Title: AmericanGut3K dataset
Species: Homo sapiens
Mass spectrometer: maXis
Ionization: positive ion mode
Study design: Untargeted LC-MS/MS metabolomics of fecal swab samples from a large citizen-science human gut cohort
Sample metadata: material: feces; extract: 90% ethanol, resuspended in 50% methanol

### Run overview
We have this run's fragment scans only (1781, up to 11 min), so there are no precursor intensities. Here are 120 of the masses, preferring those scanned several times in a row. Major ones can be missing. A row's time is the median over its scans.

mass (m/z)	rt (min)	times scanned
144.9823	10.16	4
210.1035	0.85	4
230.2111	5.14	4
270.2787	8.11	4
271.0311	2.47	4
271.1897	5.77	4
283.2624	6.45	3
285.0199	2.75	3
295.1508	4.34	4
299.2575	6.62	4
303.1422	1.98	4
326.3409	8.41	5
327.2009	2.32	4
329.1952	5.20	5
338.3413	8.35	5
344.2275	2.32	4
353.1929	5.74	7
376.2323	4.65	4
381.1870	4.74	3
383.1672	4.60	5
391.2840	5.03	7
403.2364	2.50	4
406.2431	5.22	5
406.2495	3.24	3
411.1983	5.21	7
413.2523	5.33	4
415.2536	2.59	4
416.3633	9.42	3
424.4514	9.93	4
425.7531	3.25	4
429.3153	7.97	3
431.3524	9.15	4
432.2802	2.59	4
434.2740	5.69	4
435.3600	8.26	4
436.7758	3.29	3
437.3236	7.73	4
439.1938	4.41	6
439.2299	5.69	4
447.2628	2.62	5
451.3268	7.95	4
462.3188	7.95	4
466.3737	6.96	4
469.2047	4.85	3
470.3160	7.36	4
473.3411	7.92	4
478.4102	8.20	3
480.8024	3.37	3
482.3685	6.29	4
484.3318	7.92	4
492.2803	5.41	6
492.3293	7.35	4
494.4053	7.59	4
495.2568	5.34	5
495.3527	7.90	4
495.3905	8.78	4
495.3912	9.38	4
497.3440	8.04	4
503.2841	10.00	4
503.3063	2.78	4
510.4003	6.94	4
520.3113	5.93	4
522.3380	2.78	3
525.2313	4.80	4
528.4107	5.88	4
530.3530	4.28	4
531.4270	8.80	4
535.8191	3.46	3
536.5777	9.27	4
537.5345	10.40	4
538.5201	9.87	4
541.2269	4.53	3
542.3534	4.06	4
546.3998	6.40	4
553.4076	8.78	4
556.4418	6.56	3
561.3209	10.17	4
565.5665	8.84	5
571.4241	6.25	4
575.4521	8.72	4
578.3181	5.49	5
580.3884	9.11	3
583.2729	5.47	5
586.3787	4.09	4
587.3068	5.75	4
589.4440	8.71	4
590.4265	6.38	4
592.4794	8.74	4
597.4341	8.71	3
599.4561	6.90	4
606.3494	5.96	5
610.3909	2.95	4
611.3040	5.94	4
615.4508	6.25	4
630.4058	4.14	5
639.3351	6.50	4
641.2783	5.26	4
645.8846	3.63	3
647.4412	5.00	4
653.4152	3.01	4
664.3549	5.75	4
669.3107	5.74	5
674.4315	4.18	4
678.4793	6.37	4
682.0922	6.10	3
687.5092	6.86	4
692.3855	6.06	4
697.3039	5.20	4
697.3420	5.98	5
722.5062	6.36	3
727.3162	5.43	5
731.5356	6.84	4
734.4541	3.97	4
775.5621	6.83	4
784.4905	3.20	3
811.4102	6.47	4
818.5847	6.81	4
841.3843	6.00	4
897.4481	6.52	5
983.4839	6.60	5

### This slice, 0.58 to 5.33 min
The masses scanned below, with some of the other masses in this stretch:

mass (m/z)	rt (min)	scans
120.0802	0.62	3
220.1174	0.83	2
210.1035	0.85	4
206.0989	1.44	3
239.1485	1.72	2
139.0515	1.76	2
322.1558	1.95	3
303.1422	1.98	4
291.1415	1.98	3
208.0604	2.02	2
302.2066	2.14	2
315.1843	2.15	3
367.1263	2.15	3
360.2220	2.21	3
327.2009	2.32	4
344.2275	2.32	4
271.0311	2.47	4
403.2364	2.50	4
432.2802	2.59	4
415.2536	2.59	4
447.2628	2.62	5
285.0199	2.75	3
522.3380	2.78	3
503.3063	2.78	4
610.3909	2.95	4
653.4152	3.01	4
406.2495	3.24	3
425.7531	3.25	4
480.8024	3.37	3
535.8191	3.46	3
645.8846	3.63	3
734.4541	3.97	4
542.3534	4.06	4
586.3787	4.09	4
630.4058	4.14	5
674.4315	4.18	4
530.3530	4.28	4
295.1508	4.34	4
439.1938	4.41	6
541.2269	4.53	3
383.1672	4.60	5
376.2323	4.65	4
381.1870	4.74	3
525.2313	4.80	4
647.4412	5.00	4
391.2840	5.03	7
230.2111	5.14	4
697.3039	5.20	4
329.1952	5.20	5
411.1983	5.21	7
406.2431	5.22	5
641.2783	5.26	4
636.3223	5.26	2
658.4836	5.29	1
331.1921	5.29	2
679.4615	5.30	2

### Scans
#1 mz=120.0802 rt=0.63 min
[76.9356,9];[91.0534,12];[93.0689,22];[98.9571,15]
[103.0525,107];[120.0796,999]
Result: Composition C8H10N+; not identified further. This scan alone may not settle the call.

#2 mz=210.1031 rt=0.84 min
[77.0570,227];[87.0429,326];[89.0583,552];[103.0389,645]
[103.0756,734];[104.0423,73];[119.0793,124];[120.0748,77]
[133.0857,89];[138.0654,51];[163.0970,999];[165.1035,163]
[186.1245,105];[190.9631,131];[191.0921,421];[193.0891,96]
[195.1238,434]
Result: Not annotated.

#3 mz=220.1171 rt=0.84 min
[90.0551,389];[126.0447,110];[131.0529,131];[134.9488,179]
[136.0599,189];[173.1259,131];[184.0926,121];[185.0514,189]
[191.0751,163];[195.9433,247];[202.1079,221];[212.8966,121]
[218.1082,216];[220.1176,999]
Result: Tentatively pantothenic acid, CC(C)(CO)C(O)C(=O)NCCC(=O)O or a related isomer (C9H17NO5, [M+H]+).

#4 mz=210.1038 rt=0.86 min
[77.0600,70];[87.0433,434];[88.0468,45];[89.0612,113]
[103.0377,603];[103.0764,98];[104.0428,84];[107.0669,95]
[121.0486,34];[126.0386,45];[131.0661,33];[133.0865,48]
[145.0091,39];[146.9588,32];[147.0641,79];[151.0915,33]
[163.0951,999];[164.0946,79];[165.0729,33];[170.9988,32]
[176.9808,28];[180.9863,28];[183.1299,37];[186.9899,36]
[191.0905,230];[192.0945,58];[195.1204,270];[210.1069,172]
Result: No annotation.

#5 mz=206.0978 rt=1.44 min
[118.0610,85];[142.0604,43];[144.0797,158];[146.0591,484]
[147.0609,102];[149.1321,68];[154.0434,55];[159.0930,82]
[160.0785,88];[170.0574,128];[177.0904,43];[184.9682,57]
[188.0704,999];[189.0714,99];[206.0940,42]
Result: Small ions: 144.0797 C10H10N+.

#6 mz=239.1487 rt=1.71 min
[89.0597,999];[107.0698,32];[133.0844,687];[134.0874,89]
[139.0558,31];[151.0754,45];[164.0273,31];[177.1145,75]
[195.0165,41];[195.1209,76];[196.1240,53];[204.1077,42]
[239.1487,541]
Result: [M+H]+ of C10H22O6, probably pentaethylene glycol, OCCOCCOCCOCCOCCO. This scan alone may not settle the call.
Peaks: 239.1487 C10H23O6+ precursor | 151.0754 C9H11O2+ | 89.0597 C4H9O2+
Candidates for C10H22O6 [M+H]+, with the chance of each: pentaethylene glycol, OCCOCCOCCOCCOCCO 0.86 | something else 0.14

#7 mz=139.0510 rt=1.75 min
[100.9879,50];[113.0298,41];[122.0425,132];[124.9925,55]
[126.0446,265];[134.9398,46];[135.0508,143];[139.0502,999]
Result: Tentative composition C6H7N2O2+. This scan alone may not settle the call.

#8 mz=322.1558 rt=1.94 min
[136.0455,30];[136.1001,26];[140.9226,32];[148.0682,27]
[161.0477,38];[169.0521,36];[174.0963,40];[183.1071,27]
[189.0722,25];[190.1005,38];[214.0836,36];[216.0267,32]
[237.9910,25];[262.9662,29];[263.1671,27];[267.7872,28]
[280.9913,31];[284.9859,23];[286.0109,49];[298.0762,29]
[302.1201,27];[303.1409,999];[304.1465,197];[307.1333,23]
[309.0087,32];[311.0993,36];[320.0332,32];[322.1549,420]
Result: Tentative composition C19H20N3O2+. This scan alone may not settle the call.

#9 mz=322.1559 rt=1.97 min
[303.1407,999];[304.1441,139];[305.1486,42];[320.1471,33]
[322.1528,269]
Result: Tentative composition C19H20N3O2+. This scan alone may not settle the call.

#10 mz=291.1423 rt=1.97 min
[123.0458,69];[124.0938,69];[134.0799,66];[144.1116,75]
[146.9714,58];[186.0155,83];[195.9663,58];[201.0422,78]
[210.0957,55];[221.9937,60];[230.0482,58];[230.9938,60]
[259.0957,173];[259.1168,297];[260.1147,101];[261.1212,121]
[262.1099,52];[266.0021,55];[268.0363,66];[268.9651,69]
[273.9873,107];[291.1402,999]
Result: Mass differences fit CH4O to 259.1168. Small ions: 134.0799 C5H12NO3+.

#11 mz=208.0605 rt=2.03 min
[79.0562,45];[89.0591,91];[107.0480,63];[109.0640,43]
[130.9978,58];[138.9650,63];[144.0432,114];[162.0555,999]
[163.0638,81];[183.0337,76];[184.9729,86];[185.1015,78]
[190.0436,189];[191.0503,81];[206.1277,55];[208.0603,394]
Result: Ion C10H10NO4+, likely [M+H]+ of C10H9NO4; structure open. This scan alone may not settle the call.
Peaks: 208.0603 C10H10NO4+ precursor | 162.0555 C9H8NO2+ (loss of CH2O2) | 144.0432 C9H6NO+ (loss of CH2O2 + H2O) | 109.0640 C7H9O+ (loss of C3HNO3) | 107.0480 C7H7O+

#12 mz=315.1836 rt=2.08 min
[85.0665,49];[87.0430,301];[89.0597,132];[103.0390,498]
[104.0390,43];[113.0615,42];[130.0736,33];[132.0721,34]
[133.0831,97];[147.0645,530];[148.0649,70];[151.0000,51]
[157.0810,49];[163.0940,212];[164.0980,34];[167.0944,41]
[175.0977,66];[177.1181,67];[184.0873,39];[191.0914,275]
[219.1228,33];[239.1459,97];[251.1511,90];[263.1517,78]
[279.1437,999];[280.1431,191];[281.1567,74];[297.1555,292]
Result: Small ions: 103.0390 C4H7O3+, 89.0597 C4H9O2+, 87.0430 C4H7O2+.

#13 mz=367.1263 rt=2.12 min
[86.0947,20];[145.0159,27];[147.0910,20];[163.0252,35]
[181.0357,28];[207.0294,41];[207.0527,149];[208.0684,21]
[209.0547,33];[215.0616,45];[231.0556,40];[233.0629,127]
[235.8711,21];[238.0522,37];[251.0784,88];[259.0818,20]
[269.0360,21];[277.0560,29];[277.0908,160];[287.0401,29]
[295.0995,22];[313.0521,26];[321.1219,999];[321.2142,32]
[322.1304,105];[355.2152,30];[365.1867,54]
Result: Ion C20H19N2O5+, likely [M+H]+ of C20H18N2O5; structure open. This scan alone may not settle the call.
Peaks: 322.1304 C19H18N2O3+• | 321.1219 C19H17N2O3+ (loss of CH2O2) | 207.0527 C10H9NO4+• | 207.0294 C10H7O5+

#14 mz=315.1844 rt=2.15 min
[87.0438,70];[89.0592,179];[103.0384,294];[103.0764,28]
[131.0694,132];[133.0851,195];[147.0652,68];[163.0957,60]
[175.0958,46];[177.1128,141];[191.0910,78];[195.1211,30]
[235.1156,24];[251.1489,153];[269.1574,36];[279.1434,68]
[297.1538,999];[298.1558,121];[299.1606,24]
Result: Probably not a sample metabolite as such: magnesium adduct ion, MgC15H31O3S+.

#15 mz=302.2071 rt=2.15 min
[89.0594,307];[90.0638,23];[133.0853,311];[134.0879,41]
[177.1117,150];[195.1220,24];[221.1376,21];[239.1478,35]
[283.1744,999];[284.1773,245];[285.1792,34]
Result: Probably not a sample metabolite as such: magnesium adduct ion, MgC16H31O2Na+.

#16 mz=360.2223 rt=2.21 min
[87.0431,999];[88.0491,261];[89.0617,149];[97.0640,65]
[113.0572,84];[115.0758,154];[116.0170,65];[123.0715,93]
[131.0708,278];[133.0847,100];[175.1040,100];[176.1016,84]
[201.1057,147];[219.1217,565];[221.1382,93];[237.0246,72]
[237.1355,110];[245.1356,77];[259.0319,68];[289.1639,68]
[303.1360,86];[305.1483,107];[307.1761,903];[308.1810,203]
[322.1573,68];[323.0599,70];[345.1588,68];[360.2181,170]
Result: Small ions: 131.0708 C6H11O3+, 115.0758 C6H11O2+, 87.0431 C4H7O2+.

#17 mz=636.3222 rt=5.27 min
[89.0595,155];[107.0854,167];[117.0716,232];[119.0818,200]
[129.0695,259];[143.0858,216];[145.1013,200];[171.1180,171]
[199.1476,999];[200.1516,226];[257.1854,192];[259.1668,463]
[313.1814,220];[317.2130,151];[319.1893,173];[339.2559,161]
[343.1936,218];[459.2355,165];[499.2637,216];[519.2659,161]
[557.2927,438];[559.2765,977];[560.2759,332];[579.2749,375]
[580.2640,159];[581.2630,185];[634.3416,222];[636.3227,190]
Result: Small ions: 145.1013 C11H13+, 143.0858 C11H11+, 129.0695 C10H9+, 107.0854 C8H11+, 89.0595 C4H9O2+. Commonly read as 89.0595 (polyethylene glycol unit), though other structures fit.

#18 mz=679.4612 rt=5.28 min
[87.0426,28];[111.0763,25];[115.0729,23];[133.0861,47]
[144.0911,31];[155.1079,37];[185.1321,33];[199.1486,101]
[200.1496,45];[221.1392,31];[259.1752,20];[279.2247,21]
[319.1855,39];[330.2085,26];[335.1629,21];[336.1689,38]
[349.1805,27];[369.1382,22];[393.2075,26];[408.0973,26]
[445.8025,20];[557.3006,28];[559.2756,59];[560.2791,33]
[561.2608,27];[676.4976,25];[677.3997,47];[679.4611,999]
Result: Tentative composition C33H68NaO12+. This ion alone may not settle the call.

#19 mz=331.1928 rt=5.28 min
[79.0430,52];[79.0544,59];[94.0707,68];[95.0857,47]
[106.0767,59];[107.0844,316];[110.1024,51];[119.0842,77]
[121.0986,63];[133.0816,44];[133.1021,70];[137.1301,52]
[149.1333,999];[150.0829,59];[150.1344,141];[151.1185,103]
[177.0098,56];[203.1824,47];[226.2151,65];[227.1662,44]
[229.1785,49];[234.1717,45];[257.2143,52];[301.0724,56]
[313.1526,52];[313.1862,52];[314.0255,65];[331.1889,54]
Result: Tentative composition C17H31O4S+. This scan alone may not settle the call.

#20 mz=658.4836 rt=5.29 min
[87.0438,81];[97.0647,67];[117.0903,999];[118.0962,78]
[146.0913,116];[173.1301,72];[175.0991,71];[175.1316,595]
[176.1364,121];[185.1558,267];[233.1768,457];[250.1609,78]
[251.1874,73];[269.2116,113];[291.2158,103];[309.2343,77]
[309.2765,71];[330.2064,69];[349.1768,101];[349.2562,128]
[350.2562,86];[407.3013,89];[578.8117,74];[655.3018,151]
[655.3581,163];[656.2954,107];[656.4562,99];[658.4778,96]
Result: Small ions: 146.0913 C5H12N3O2+, 87.0438 C4H7O2+.

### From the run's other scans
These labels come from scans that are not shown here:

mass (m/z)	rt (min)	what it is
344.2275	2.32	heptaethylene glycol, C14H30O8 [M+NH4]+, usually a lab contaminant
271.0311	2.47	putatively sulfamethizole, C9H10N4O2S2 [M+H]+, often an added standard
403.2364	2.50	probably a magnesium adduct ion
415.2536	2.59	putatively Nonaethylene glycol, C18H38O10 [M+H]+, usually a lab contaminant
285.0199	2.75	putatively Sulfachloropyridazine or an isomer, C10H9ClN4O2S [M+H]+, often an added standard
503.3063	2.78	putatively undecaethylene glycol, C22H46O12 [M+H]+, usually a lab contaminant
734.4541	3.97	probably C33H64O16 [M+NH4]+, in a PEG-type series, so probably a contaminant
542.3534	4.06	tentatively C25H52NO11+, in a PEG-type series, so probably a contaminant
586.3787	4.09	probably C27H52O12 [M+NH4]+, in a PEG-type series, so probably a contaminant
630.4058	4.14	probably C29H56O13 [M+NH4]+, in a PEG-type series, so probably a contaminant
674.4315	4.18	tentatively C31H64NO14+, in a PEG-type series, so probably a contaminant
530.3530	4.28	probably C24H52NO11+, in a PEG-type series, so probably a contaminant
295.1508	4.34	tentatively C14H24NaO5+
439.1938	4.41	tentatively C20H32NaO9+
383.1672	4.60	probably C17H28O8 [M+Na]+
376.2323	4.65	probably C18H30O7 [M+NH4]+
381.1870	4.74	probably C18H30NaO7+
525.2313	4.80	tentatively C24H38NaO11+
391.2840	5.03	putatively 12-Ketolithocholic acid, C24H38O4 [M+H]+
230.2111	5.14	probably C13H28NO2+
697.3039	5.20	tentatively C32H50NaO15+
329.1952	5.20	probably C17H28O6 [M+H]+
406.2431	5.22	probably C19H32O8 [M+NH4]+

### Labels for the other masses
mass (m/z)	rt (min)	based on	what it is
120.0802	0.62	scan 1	probably C8H10N+
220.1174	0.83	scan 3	tentatively pantothenic acid or an isomer, C9H17NO5 [M+H]+
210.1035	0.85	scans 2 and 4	unknown
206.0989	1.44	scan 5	unknown
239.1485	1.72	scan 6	likely pentaethylene glycol, C10H22O6 [M+H]+, usually a lab contaminant
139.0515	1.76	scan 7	tentatively C6H7N2O2+
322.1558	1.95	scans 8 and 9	tentatively C19H20N3O2+
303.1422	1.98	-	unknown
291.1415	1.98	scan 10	unknown
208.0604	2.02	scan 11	probably C10H9NO4 [M+H]+
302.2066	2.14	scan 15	probably a magnesium adduct ion
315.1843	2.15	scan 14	probably a magnesium adduct ion
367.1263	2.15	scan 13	probably C20H18N2O5 [M+H]+
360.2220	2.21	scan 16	unknown
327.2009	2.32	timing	probably [M+H]+ of the molecule that gives 344.2275 (heptaethylene glycol), usually a lab contaminant
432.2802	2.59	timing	probably [M+NH4]+ of the molecule that gives 415.2536 (putatively Nonaethylene glycol), usually a lab contaminant
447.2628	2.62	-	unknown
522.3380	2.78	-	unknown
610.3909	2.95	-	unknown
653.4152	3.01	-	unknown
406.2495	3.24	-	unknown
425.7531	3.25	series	probably a PEG-type polymer or detergent, in a series with steps of C2H4O
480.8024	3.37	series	probably a PEG-type polymer or detergent, in a series with steps of C2H4O
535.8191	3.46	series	probably a PEG-type polymer or detergent, in a series with steps of C2H4O
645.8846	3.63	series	probably a PEG-type polymer or detergent, in a series with steps of C2H4O
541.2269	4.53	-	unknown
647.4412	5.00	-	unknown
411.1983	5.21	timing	probably [M+Na]+ of the molecule that gives 406.2431 (C19H32O8)
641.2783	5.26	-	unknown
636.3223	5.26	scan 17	unknown
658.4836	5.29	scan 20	unknown
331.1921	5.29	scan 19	tentatively C17H31O4S+
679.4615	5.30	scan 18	tentatively C33H68NaO12+

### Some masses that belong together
- At 2.32 min, 2 masses probably come from one molecule, heptaethylene glycol (C14H30O8), usually a lab contaminant: 344.2275 [M+NH4]+ and 327.2009 [M+H]+.
- At 2.59 min, 2 masses probably come from one molecule, putatively Nonaethylene glycol (C18H38O10), usually a lab contaminant: 415.2536 [M+H]+ and 432.2802 [M+NH4]+.
- At 5.22 min, 2 masses probably come from one molecule, C19H32O8: 406.2431 [M+NH4]+ and 411.1983 [M+Na]+.